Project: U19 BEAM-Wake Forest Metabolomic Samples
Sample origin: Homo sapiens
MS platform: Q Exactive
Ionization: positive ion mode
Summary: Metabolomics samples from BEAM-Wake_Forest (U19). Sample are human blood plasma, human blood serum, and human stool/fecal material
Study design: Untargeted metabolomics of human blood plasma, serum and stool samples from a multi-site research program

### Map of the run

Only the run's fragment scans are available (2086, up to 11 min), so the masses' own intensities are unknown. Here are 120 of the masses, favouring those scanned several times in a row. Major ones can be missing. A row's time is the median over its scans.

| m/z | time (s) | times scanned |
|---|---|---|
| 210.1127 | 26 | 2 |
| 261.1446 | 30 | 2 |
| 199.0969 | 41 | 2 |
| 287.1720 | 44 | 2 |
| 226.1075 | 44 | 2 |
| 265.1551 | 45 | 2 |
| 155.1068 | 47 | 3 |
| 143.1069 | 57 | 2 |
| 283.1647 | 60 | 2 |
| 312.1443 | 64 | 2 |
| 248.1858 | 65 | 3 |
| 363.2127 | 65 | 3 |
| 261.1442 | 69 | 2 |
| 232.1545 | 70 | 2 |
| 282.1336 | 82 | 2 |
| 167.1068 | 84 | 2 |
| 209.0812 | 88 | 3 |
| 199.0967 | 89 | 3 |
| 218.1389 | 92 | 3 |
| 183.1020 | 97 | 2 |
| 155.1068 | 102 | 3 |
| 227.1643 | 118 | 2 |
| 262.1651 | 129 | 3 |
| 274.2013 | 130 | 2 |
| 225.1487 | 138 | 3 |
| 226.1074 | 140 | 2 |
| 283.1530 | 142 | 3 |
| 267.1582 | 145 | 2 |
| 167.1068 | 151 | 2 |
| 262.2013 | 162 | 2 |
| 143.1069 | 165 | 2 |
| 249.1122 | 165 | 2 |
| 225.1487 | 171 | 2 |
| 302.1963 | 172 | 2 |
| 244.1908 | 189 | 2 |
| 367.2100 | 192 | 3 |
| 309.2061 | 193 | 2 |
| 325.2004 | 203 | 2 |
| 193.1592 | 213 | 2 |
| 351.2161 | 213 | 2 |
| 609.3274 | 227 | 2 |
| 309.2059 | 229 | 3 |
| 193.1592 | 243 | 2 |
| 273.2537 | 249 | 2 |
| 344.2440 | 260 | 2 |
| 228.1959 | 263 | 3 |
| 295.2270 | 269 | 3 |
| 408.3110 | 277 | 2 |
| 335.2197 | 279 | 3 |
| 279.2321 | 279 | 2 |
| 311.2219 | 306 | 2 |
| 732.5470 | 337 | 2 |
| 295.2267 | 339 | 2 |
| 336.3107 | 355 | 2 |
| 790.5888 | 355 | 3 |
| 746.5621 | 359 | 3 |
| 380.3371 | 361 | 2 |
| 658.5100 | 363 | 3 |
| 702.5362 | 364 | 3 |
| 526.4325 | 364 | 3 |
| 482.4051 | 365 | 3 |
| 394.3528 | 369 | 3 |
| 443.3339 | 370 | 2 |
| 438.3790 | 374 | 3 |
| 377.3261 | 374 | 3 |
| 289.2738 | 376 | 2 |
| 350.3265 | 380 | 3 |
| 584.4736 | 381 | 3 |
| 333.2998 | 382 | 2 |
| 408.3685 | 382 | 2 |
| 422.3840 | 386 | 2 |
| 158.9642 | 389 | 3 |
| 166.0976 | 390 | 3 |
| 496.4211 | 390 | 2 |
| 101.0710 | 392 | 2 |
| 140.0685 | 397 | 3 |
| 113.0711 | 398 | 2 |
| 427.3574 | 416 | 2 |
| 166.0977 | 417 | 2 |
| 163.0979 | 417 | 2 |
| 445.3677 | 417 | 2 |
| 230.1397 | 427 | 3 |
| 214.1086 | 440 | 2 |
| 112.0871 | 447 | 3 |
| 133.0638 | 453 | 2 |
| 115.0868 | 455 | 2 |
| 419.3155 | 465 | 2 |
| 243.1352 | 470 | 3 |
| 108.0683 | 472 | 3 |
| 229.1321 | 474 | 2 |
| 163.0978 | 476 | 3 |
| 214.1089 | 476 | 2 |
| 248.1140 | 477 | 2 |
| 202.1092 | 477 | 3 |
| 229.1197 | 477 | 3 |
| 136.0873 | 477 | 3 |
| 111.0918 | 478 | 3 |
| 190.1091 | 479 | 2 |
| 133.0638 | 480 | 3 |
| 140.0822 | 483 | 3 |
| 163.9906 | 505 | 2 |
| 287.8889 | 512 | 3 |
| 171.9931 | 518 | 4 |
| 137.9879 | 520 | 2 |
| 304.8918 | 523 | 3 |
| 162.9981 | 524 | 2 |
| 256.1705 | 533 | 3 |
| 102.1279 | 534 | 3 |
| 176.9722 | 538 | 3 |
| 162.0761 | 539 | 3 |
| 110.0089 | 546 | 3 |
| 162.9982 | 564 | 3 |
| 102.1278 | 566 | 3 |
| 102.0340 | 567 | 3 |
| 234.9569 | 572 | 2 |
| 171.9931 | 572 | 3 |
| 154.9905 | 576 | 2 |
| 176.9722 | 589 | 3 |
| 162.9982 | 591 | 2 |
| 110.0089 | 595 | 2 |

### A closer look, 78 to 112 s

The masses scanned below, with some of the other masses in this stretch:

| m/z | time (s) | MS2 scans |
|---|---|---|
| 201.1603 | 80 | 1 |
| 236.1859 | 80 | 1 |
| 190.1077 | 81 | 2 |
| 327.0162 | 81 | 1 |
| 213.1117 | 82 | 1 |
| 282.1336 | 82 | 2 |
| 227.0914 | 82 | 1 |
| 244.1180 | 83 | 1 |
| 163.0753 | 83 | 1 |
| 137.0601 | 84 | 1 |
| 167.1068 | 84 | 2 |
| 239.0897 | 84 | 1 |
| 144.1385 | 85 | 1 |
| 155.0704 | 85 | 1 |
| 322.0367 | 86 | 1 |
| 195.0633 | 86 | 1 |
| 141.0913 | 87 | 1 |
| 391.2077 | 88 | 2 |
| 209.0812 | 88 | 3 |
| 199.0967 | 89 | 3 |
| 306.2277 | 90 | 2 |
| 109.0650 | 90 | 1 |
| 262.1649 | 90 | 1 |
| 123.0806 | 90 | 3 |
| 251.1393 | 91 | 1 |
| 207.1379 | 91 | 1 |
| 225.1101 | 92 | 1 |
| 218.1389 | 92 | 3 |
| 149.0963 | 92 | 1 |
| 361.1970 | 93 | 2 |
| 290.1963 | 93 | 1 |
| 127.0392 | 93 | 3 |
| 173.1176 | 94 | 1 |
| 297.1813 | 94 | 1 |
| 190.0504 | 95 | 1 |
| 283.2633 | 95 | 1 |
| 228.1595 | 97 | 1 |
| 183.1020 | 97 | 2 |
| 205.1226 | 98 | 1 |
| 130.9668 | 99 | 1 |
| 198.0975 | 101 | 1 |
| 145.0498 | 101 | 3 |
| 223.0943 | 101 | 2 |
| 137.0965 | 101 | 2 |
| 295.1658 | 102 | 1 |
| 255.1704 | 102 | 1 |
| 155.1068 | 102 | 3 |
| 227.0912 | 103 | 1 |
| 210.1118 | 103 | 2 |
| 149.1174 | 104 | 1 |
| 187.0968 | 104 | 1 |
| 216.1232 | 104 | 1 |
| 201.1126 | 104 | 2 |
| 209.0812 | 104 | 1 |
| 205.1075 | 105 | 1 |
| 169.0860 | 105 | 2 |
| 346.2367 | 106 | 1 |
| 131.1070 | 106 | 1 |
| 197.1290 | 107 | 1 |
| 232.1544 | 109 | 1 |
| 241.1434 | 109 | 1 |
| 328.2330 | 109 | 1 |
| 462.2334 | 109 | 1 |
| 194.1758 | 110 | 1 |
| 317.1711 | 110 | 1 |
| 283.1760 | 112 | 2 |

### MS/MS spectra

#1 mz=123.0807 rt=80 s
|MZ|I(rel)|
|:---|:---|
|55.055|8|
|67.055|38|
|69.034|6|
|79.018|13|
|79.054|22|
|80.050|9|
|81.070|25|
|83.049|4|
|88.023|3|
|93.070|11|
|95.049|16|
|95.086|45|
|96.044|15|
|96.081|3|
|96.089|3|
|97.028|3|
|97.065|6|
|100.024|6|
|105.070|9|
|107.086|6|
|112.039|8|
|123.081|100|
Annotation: The ion is C8H11O+. (p = 1.00).
Assigned peaks: m/z 123.081 precursor; m/z 105.070 C8H9+ loss of H2O; m/z 97.065 C6H9O+ loss of C2H2; m/z 95.086 C7H11+ loss of CO; m/z 95.049 C6H7O+ loss of C2H4; m/z 93.070 C7H9+ loss of CH2O; m/z 83.049 C5H7O+ loss of C3H4; m/z 81.070 C6H9+ loss of C2H2O; m/z 79.054 C6H7+ loss of C2H4O; m/z 79.018 C5H3O+ loss of C3H8; m/z 69.034 C4H5O+ loss of C4H6; m/z 67.055 C5H7+ loss of C3H4O; m/z 55.055 C4H7+ loss of C4H4O

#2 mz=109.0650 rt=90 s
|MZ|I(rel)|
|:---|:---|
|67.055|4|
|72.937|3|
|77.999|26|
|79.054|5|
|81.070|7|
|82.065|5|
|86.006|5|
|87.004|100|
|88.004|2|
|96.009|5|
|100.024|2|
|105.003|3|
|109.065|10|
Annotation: The ion is C7H9O+. This ion alone may not settle the call. Some main peaks are unassigned, so the spectrum may be mixed.

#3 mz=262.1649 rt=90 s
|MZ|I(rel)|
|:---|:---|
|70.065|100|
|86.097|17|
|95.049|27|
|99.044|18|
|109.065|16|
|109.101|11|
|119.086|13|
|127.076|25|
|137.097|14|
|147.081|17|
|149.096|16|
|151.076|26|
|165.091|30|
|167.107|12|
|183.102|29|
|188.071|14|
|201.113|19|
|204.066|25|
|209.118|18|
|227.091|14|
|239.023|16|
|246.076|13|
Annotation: The ion is C12H24NO5+. (p = 0.93).
Assigned peaks: m/z 209.118 C12H17O3+ loss of 2 H2O + NH3; m/z 201.113 C10H17O4+ loss of C2H7NO; m/z 183.102 C10H15O3+; m/z 167.107 C10H15O2+; m/z 165.091 C10H13O2+; m/z 151.076 C9H11O2+; m/z 149.096 C10H13O+; m/z 147.081 C10H11O+; m/z 137.097 C9H13O+; m/z 127.076 C7H11O2+; m/z 119.086 C9H11+; m/z 109.101 C8H13+; m/z 109.065 C7H9O+; m/z 99.044 C5H7O2+; m/z 95.049 C6H7O+

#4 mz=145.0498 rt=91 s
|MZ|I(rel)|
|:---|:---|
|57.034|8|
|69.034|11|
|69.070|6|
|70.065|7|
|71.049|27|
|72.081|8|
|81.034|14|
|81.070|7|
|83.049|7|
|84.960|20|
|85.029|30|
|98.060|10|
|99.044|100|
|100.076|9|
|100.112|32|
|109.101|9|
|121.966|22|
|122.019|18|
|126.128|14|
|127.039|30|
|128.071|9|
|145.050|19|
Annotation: The ion is C6H9O4+. (p = 1.00).
Assigned peaks: m/z 145.050 precursor; m/z 127.039 C6H7O3+ loss of H2O; m/z 99.044 C5H7O2+ loss of CH2O2; m/z 85.029 C4H5O2+ loss of C2H4O2; m/z 83.049 C5H7O+ loss of CH2O3; m/z 81.034 C5H5O+ loss of CH2O2 + H2O; m/z 71.049 C4H7O+ loss of C2H2O3; m/z 69.034 C4H5O+ loss of C2H4O3; m/z 57.034 C3H5O+ loss of C3H4O3

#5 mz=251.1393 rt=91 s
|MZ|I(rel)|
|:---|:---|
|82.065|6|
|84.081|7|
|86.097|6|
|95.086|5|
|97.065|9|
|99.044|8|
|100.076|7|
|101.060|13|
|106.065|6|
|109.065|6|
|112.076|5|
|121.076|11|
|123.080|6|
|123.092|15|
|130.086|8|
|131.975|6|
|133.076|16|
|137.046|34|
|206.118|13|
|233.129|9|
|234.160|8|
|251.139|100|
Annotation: Best ion formula, uncertain: C13H19N2O3+. A better scan would help confirm this. (p = 0.77).
Assigned peaks: m/z 251.139 precursor; m/z 233.129 C13H17N2O2+ loss of H2O; m/z 206.118 C12H16NO2+ loss of CH3NO; m/z 133.076 C8H9N2+; m/z 130.086 C6H12NO2+; m/z 123.092 C7H11N2+; m/z 123.080 C8H11O+; m/z 121.076 C7H9N2+; m/z 112.076 C6H10NO+; m/z 109.065 C7H9O+; m/z 106.065 C7H8N+; m/z 101.060 C5H9O2+; m/z 100.076 C5H10NO+; m/z 99.044 C5H7O2+; m/z 97.065 C6H9O+; m/z 95.086 C7H11+; m/z 86.097 C5H12N+; m/z 84.081 C5H10N+; m/z 82.065 C5H8N+

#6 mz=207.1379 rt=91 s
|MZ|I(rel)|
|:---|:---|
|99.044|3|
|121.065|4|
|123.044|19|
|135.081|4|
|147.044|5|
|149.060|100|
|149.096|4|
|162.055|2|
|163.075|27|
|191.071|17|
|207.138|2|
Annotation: The ion is C13H19O2+. (p = 0.97).
Assigned peaks: m/z 207.138 precursor; m/z 163.075 C10H11O2+ loss of C3H8; m/z 149.096 C10H13O+ loss of C3H6O; m/z 149.060 C9H9O2+ loss of C4H10; m/z 123.044 C7H7O2+ loss of C6H12; m/z 121.065 C8H9O+ loss of C5H10O
Candidates for C13H18O2 [M+H]+, with the chance of each: 4-hept-6-enylbenzene-1,2-diol, C=CCCCCCc1ccc(O)c(O)c1, p=0.10; 5-[(Z)-hept-1-enyl]benzene-1,3-diol, CCCCCC=Cc1cc(O)cc(O)c1, p=0.08; not listed, p=0.82

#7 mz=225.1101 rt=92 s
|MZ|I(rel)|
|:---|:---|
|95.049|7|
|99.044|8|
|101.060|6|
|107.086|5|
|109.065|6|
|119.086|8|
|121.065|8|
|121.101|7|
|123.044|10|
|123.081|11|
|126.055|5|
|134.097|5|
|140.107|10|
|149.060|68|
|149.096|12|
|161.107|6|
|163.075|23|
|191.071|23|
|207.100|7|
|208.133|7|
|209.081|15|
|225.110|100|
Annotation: Best ion formula, uncertain: C10H18NaO4+. A better scan would help confirm this.

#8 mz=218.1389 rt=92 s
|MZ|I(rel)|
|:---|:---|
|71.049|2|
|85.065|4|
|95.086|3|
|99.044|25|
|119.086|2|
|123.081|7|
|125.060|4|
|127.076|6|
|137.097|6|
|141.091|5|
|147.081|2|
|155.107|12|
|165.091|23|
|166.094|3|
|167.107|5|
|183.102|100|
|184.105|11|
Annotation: Ion C10H20NO4+, likely [M+NH4]+ of C10H16O4; structure open. (p = 0.99).
Assigned peaks: m/z 183.102 C10H15O3+ loss of H2O + NH3; m/z 165.091 C10H13O2+ loss of 2 H2O + NH3; m/z 155.107 C9H15O2+ loss of CH5NO2; m/z 141.091 C8H13O2+ loss of C2H7NO2; m/z 137.097 C9H13O+; m/z 127.076 C7H11O2+ loss of C3H9NO2; m/z 123.081 C8H11O+; m/z 99.044 C5H7O2+
Candidates for C10H16O4 [M+NH4]+, with the chance of each: 6,9-dioxo-decanoic acid, CC(=O)CCC(=O)CCCCC(=O)O, p=0.18; not listed, p=0.82

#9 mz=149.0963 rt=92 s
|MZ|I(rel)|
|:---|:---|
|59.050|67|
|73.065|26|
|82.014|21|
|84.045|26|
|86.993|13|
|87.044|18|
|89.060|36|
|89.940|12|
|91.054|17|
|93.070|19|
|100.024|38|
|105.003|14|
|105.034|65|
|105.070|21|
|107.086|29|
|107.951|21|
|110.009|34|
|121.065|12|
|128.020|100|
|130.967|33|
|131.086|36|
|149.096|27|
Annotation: The ion is C10H13O+.

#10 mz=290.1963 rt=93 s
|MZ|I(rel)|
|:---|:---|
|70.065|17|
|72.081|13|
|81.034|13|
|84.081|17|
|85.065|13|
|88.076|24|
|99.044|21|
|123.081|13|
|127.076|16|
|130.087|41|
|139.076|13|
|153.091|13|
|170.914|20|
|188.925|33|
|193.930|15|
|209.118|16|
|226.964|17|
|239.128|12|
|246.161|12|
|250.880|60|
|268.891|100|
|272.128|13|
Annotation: Best ion formula, uncertain: C14H28NO5+. A better scan would help confirm this.

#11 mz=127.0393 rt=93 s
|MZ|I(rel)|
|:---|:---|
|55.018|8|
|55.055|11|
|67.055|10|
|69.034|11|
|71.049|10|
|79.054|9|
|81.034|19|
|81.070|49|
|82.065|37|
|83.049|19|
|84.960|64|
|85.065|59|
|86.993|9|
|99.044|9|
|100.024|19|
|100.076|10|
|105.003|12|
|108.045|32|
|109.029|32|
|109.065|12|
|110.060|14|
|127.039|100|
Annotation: Best ion formula, uncertain: C6H7O3+. A better scan would help confirm this. Some main peaks are unassigned, so the spectrum may be mixed.

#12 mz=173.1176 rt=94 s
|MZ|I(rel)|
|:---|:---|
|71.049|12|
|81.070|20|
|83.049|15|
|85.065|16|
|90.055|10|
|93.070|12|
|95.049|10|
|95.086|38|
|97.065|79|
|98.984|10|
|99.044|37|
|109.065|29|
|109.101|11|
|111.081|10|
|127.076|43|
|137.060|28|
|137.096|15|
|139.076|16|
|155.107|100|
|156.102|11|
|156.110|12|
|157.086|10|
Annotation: Ion C9H17O3+, likely [M+H]+ of C9H16O3; structure open. (p = 0.97).
Assigned peaks: m/z 157.086 C8H13O3+ loss of CH4; m/z 155.107 C9H15O2+ loss of H2O; m/z 139.076 C8H11O2+; m/z 137.096 C9H13O+ loss of 2 H2O; m/z 127.076 C7H11O2+ loss of C2H6O; m/z 111.081 C7H11O+ loss of C2H6O2; m/z 109.101 C8H13+ loss of CH2O2 + H2O; m/z 109.065 C7H9O+; m/z 99.044 C5H7O2+ loss of C4H10O; m/z 97.065 C6H9O+ loss of C3H8O2; m/z 95.086 C7H11+ loss of C2H6O3; m/z 95.049 C6H7O+; m/z 93.070 C7H9+; m/z 85.065 C5H9O+ loss of C4H8O2; m/z 83.049 C5H7O+ loss of C4H10O2; m/z 81.070 C6H9+ loss of C3H8O3; m/z 71.049 C4H7O+

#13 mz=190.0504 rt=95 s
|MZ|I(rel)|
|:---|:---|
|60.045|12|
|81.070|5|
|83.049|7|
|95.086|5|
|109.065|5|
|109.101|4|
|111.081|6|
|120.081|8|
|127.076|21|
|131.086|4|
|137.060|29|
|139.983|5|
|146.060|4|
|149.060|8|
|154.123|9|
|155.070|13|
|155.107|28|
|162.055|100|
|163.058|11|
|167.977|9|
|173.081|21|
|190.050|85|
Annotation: Tentatively Kynurenic acid, O=C(O)c1cc(=O)c2ccccc2[nH]1 (C10H7NO3, [M+H]+).

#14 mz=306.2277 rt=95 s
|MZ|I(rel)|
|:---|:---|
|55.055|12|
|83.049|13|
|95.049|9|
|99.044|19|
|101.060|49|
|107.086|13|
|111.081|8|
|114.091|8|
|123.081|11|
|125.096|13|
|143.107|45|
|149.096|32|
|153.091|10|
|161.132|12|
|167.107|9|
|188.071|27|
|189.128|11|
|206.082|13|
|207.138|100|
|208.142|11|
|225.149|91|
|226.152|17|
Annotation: Ion C15H32NO5+, likely [M+NH4]+ of C15H28O5; structure open. (p = 0.77).
Assigned peaks: m/z 225.149 C13H21O3+; m/z 207.138 C13H19O2+; m/z 189.128 C13H17O+; m/z 167.107 C10H15O2+; m/z 161.132 C12H17+; m/z 153.091 C9H13O2+; m/z 149.096 C10H13O+; m/z 143.107 C8H15O2+; m/z 125.096 C8H13O+; m/z 123.081 C8H11O+; m/z 111.081 C7H11O+; m/z 107.086 C8H11+; m/z 101.060 C5H9O2+; m/z 99.044 C5H7O2+; m/z 95.049 C6H7O+; m/z 83.049 C5H7O+; m/z 55.055 C4H7+

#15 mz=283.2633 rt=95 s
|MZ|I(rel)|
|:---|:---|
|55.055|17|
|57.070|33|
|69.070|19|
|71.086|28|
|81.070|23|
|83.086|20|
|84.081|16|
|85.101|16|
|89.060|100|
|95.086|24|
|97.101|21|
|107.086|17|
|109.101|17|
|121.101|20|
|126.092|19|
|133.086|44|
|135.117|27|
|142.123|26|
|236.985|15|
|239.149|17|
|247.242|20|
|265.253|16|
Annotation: Neutral losses: H2O to 265.253, 2 H2O to 247.242. Fragments with one fitting formula: 109.101 C8H13+, 97.101 C7H13+, 95.086 C7H11+, 89.060 C4H9O2+, 85.101 C6H13+, 83.086 C6H11+, 81.070 C6H9+, 71.086 C5H11+, 69.070 C5H9+, 57.070 C4H9+, 55.055 C4H7+. Often a marker: 89.060 (polyethylene glycol unit); isomers are possible.

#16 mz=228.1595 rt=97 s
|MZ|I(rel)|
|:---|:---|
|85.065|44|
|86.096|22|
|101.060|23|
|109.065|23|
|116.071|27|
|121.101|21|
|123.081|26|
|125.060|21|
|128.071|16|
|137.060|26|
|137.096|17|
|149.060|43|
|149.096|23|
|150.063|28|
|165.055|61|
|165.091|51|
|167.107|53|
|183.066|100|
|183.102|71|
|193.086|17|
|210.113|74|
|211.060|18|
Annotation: Best ion formula, uncertain: C12H22NO3+. (p = 0.88).
Assigned peaks: m/z 183.102 C10H15O3+ loss of C2H7N; m/z 167.107 C10H15O2+ loss of C2H7NO; m/z 165.091 C10H13O2+; m/z 149.096 C10H13O+; m/z 137.096 C9H13O+ loss of C3H9NO2; m/z 125.060 C7H9O2+; m/z 123.081 C8H11O+; m/z 121.101 C9H13+; m/z 109.065 C7H9O+; m/z 101.060 C5H9O2+; m/z 85.065 C5H9O+

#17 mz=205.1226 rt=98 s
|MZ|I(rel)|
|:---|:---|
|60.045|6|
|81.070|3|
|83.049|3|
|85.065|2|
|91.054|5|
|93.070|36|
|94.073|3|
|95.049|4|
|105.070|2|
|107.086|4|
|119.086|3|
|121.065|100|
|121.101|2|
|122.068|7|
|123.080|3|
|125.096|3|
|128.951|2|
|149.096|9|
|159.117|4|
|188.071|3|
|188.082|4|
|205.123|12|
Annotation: The ion is C13H17O2+. (p = 0.99).
Assigned peaks: m/z 205.123 precursor; m/z 149.096 C10H13O+ loss of C3H4O; m/z 121.065 C8H9O+ loss of C5H8O; m/z 107.086 C8H11+ loss of C5H6O2; m/z 95.049 C6H7O+; m/z 93.070 C7H9+; m/z 91.054 C7H7+

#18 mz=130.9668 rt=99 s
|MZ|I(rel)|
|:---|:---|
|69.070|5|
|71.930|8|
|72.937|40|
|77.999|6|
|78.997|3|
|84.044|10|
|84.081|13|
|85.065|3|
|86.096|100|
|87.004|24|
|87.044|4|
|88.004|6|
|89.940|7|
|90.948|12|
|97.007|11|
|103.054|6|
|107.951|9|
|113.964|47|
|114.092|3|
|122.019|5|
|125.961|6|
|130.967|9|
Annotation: Likely iron adduct ion: FeC2H5NO2+. (p = 0.97)

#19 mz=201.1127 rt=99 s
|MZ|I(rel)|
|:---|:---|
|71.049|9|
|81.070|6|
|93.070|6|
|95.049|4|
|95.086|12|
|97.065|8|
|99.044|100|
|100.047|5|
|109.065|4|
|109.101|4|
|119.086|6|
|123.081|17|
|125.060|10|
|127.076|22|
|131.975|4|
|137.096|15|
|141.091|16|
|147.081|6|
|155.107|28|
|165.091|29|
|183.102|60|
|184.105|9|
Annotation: Ion C10H17O4+, likely [M+H]+ of C10H16O4; structure open. (p = 0.91).
Assigned peaks: m/z 183.102 C10H15O3+ loss of H2O; m/z 165.091 C10H13O2+ loss of 2 H2O; m/z 155.107 C9H15O2+ loss of CH2O2; m/z 147.081 C10H11O+ loss of 3 H2O; m/z 141.091 C8H13O2+ loss of C2H4O2; m/z 137.096 C9H13O+ loss of CH2O2 + H2O; m/z 127.076 C7H11O2+ loss of C3H6O2; m/z 125.060 C7H9O2+ loss of C3H8O2; m/z 123.081 C8H11O+ loss of C2H6O3; m/z 119.086 C9H11+; m/z 109.101 C8H13+ loss of C2H4O4; m/z 99.044 C5H7O2+; m/z 97.065 C6H9O+; m/z 95.086 C7H11+; m/z 93.070 C7H9+; m/z 81.070 C6H9+; m/z 71.049 C4H7O+
Candidates for C10H16O4 [M+H]+, with the chance of each: 6,9-dioxo-decanoic acid, CC(=O)CCC(=O)CCCCC(=O)O, p=0.31; not listed, p=0.69

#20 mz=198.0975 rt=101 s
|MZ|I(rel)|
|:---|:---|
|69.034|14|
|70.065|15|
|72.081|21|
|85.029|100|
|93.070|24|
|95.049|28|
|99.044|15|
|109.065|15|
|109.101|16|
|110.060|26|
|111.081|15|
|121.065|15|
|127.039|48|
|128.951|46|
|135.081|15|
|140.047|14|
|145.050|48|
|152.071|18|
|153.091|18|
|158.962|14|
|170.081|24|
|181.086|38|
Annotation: Best ion formula, uncertain: C6H16NO6+.

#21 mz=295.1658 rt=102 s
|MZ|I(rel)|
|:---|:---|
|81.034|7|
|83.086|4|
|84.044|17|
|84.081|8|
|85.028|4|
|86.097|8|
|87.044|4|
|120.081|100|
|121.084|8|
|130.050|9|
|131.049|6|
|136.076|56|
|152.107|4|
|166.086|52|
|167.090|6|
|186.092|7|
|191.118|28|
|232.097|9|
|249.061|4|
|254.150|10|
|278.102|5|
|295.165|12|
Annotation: Likely H-Tyr-Leu-OH, CC(C)CC(NC(=O)C(N)Cc1ccc(O)cc1)C(=O)O or a close isomer (C15H22N2O4, [M+H]+). (p = 0.76). Likely class: Carboxylic acids and derivatives.
Assigned peaks: m/z 295.165 precursor; m/z 232.097 C13H14NO3+; m/z 191.118 C11H15N2O+; m/z 186.092 C12H12NO+; m/z 166.086 C9H12NO2+; m/z 152.107 C9H14NO+; m/z 136.076 C8H10NO+; m/z 131.049 C9H7O+; m/z 130.050 C5H8NO3+; m/z 120.081 C8H10N+; m/z 87.044 C4H7O2+; m/z 86.097 C5H12N+; m/z 85.028 C4H5O2+; m/z 84.081 C5H10N+; m/z 84.044 C4H6NO+; m/z 81.034 C5H5O+

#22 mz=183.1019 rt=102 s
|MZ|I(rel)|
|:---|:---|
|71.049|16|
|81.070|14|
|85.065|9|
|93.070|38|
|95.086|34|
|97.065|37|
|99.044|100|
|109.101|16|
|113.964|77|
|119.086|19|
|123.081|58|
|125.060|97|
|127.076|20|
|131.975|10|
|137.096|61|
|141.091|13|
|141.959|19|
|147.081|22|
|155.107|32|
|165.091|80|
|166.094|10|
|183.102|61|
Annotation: Elutes with scan 8, and the two masses fit one molecule, C10H16O4, as [M+NH4]+ there and [M+H-H2O]+ here. That would make the ion C10H15O3+.
Assigned peaks: m/z 183.102 precursor; m/z 165.091 C10H13O2+ loss of H2O; m/z 155.107 C9H15O2+ loss of CO; m/z 147.081 C10H11O+ loss of 2 H2O; m/z 141.091 C8H13O2+ loss of C2H2O; m/z 137.096 C9H13O+ loss of CH2O2; m/z 127.076 C7H11O2+ loss of C3H4O; m/z 125.060 C7H9O2+ loss of C3H6O; m/z 123.081 C8H11O+ loss of C2H4O2; m/z 119.086 C9H11+ loss of CH2O2 + H2O; m/z 109.101 C8H13+ loss of C2H2O3; m/z 99.044 C5H7O2+ loss of C5H8O; m/z 97.065 C6H9O+ loss of C4H6O2; m/z 95.086 C7H11+ loss of C3H4O3; m/z 93.070 C7H9+ loss of C3H6O3; m/z 85.065 C5H9O+ loss of C5H6O2; m/z 81.070 C6H9+; m/z 71.049 C4H7O+

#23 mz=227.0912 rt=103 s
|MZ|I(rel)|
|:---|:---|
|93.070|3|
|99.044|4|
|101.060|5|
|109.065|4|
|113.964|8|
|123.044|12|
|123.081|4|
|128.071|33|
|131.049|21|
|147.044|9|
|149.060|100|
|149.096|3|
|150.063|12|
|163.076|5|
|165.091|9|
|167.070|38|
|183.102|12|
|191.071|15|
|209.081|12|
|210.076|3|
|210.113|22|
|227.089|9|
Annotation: Ion C11H15O5+, likely [M+H]+ of C11H14O5; structure open. (p = 0.98).
Assigned peaks: m/z 227.089 precursor; m/z 209.081 C11H13O4+ loss of H2O; m/z 191.071 C11H11O3+ loss of 2 H2O; m/z 183.102 C10H15O3+ loss of CO2; m/z 167.070 C9H11O3+ loss of C2H4O2; m/z 165.091 C10H13O2+ loss of CH2O3; m/z 163.076 C10H11O2+ loss of CH2O2 + H2O; m/z 149.060 C9H9O2+ loss of C2H6O3; m/z 147.044 C9H7O2+; m/z 131.049 C9H7O+; m/z 123.044 C7H7O2+; m/z 101.060 C5H9O2+
Candidates for C11H14O5 [M+H]+, with the chance of each: 4-Hydroxy-(3',4'-dihydroxyphenyl)-valeric acid, O=C(O)CCC(O)Cc1ccc(O)c(O)c1, p=0.16; Genipin, COC(=O)C1=COC(O)C2C(CO)=CCC12, p=0.04; not listed, p=0.80

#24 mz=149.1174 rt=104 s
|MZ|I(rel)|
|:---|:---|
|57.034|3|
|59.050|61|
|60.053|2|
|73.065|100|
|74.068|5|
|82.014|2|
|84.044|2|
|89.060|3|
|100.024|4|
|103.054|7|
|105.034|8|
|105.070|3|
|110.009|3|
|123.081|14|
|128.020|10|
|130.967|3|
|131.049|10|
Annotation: Ion C7H17O3+, likely [M+H]+ of C7H16O3; structure open. (p = 0.98). Likely class: Organooxygen compounds.
Assigned peaks: m/z 73.065 C4H9O+ loss of C3H8O2; m/z 59.050 C3H7O+ loss of C4H10O2

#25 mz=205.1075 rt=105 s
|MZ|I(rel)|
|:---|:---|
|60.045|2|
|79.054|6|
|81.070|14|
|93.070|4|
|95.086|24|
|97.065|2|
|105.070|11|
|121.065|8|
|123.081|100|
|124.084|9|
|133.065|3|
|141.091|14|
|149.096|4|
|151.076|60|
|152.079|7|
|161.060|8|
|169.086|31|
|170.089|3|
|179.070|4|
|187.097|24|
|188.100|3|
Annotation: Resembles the [M+H]+ spectrum of Hydroxysebacic acid (O=C(O)CCCCCCC(O)CC(=O)O, m/z 219.1227); the precursor differs by -CH2. Likely C9H16O5, observed as [M+H]+. Treat the relationship as a lead only.
Assigned peaks: m/z 187.097 C9H15O4+ loss of H2O; m/z 169.086 C9H13O3+ loss of 2 H2O; m/z 151.076 C9H11O2+ loss of 3 H2O; m/z 141.091 C8H13O2+ loss of CH2O2 + H2O; m/z 133.065 C9H9O+; m/z 123.081 C8H11O+; m/z 105.070 C8H9+; m/z 95.086 C7H11+; m/z 93.070 C7H9+; m/z 81.070 C6H9+; m/z 79.054 C6H7+

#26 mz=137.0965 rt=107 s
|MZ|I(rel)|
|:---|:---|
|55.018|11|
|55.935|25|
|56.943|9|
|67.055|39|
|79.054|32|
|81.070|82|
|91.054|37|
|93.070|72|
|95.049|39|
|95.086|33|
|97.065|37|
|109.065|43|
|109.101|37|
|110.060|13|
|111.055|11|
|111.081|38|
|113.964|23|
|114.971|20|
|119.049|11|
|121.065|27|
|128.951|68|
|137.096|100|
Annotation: The ion is C9H13O+. (p = 1.00).
Assigned peaks: m/z 137.096 precursor; m/z 121.065 C8H9O+ loss of CH4; m/z 111.081 C7H11O+ loss of C2H2; m/z 109.101 C8H13+ loss of CO; m/z 109.065 C7H9O+ loss of C2H4; m/z 97.065 C6H9O+ loss of C3H4; m/z 95.086 C7H11+ loss of C2H2O; m/z 95.049 C6H7O+ loss of C3H6; m/z 93.070 C7H9+ loss of C2H4O; m/z 91.054 C7H7+ loss of C2H6O; m/z 81.070 C6H9+ loss of C3H4O; m/z 79.054 C6H7+ loss of C3H6O; m/z 67.055 C5H7+ loss of C4H6O; m/z 55.018 C3H3O+ loss of C6H10

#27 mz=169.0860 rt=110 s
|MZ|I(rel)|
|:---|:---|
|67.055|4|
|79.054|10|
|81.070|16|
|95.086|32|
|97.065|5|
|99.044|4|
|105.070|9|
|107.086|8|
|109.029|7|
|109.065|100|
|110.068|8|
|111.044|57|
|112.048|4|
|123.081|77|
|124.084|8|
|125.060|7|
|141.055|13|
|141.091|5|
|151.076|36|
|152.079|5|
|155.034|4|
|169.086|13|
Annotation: The ion is C9H13O3+. (p = 1.00).
Assigned peaks: m/z 169.086 precursor; m/z 151.076 C9H11O2+ loss of H2O; m/z 141.091 C8H13O2+ loss of CO; m/z 141.055 C7H9O3+ loss of C2H4; m/z 125.060 C7H9O2+ loss of C2H4O; m/z 123.081 C8H11O+ loss of CH2O2; m/z 111.044 C6H7O2+ loss of C3H6O; m/z 109.065 C7H9O+ loss of C2H4O2; m/z 109.029 C6H5O2+ loss of C3H8O; m/z 107.086 C8H11+ loss of CH2O3; m/z 105.070 C8H9+ loss of CH2O2 + H2O; m/z 97.065 C6H9O+ loss of C3H4O2; m/z 95.086 C7H11+ loss of C2H2O3; m/z 81.070 C6H9+ loss of C3H4O3; m/z 79.054 C6H7+ loss of C3H6O3
Candidates for C9H12O3 [M+H]+, with the chance of each: 3-methyl-2-(3-oxobutyl)-2H-furan-5-one, CC(=O)CCC1OC(=O)C=C1C, p=0.18; Epoxyoxophorone, CC1(C)CC(=O)C2OC2(C)C1=O, p=0.04; 2-(3-oxobutyl)cyclopentane-1,3-dione, CC(=O)CCC1C(=O)CCC1=O, p=0.03; CC(=O)CCC1=C(C)COC1=O (in silico), p=0.03; not listed, p=0.72

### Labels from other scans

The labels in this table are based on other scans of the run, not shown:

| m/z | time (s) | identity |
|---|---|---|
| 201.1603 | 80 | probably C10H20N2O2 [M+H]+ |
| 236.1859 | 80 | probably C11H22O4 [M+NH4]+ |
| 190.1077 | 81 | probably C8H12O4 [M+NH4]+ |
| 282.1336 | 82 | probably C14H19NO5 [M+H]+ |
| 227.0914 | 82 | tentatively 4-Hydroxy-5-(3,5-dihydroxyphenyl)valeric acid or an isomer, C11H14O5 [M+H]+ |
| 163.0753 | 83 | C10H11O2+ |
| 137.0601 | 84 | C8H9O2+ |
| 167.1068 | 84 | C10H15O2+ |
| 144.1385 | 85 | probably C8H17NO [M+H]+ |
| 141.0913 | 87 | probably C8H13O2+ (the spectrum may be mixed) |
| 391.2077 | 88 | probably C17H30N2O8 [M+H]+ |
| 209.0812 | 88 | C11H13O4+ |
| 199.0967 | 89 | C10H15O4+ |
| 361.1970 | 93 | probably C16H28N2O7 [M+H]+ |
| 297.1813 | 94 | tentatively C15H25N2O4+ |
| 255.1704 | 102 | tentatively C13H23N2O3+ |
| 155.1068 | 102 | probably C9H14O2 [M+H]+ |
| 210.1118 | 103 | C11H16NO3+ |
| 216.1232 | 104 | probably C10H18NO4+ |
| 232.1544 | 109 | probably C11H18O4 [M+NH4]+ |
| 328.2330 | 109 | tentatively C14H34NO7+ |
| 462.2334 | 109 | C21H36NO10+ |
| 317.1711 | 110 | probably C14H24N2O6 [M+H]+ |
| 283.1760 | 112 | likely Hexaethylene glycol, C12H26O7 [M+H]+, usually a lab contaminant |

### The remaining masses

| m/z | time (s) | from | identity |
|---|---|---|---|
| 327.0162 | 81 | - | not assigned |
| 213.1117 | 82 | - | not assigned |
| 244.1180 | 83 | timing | probably [M+NH4]+ of the molecule that gives 227.0914 (C11H14O5) |
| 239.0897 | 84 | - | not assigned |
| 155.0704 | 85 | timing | probably [M+H-H2O]+ of the molecule that gives 190.1077 (C8H12O4) |
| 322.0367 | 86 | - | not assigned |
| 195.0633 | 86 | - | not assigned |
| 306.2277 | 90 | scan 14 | probably C15H28O5 [M+NH4]+ |
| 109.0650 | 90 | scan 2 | probably C7H9O+ (the spectrum may be mixed) |
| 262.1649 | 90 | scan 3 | C12H24NO5+ |
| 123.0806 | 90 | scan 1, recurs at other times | C8H11O+ (perhaps background, or a peak's tail) |
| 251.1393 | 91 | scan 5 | tentatively C13H19N2O3+ |
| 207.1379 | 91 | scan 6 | C13H19O2+ |
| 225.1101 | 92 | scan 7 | tentatively C10H18NaO4+ |
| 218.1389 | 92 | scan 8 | probably C10H16O4 [M+NH4]+ |
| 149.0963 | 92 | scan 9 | probably C10H13O+ |
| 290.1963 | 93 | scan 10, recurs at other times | tentatively C14H28NO5+ (perhaps background, or a peak's tail) |
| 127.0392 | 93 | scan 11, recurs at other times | tentatively C6H7O3+ (the spectrum may be mixed) (perhaps background, or a peak's tail) |
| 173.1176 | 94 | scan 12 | probably C9H16O3 [M+H]+ |
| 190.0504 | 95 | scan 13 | tentatively Kynurenic acid, C10H7NO3 [M+H]+ |
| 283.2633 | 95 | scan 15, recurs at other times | not assigned (perhaps background, or a peak's tail) |
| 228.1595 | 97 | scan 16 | tentatively C12H22NO3+ |
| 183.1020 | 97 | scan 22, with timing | probably [M+H-H2O]+ of the molecule that gives 218.1389 (C10H16O4) |
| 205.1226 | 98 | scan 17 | C13H17O2+ |
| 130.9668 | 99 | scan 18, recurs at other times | probably an iron adduct ion (perhaps background, or a peak's tail) |
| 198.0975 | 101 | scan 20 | tentatively C6H16NO6+ |
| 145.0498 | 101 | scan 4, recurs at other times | C6H9O4+ (perhaps background, or a peak's tail) |
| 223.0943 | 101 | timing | probably [M+Na]+ of the molecule that gives 201.1126 (C10H16O4) |
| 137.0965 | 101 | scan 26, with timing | probably [M+H-H2O]+ of the molecule that gives 155.1068 (C9H14O2) |
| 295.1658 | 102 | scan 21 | likely H-Tyr-Leu-OH or an isomer, C15H22N2O4 [M+H]+ |
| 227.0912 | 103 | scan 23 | probably C11H14O5 [M+H]+ |
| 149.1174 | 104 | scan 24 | probably C7H16O3 [M+H]+ |
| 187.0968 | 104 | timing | probably [M+H-H2O]+ of the molecule that gives 205.1075 (C9H16O5) |
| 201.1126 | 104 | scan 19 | probably C10H16O4 [M+H]+ |
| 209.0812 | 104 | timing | probably [M+H-H2O]+ of the molecule that gives 227.0912 (C11H14O5) |
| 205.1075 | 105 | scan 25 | probably C9H16O5 [M+H]+ |
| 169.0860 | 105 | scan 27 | C9H13O3+ |
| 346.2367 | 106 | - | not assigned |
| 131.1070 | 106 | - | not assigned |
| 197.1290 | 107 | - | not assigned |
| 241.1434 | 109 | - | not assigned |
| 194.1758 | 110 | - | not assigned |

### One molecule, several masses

- At 81 s, 2 masses probably come from one molecule, C8H12O4: 190.1077 [M+NH4]+ and 155.0704 [M+H-H2O]+.
- At 82 s, 2 masses probably come from one molecule, tentatively 4-Hydroxy-5-(3,5-dihydroxyphenyl)valeric acid or an isomer (C11H14O5): 227.0914 [M+H]+ and 244.1180 [M+NH4]+.
- At 92 s, 2 masses probably come from one molecule, C10H16O4: 218.1389 [M+NH4]+ and 183.1020 [M+H-H2O]+.
- At 102 s, 2 masses probably come from one molecule, C9H14O2: 155.1068 [M+H]+ and 137.0965 [M+H-H2O]+.
- At 103 s, 2 masses probably come from one molecule, C11H14O5: 227.0912 [M+H]+ and 209.0812 [M+H-H2O]+.
- At 104 s, 2 masses probably come from one molecule, C10H16O4: 201.1126 [M+H]+ and 223.0943 [M+Na]+.
- At 105 s, 2 masses probably come from one molecule, C9H16O5: 205.1075 [M+H]+ and 187.0968 [M+H-H2O]+.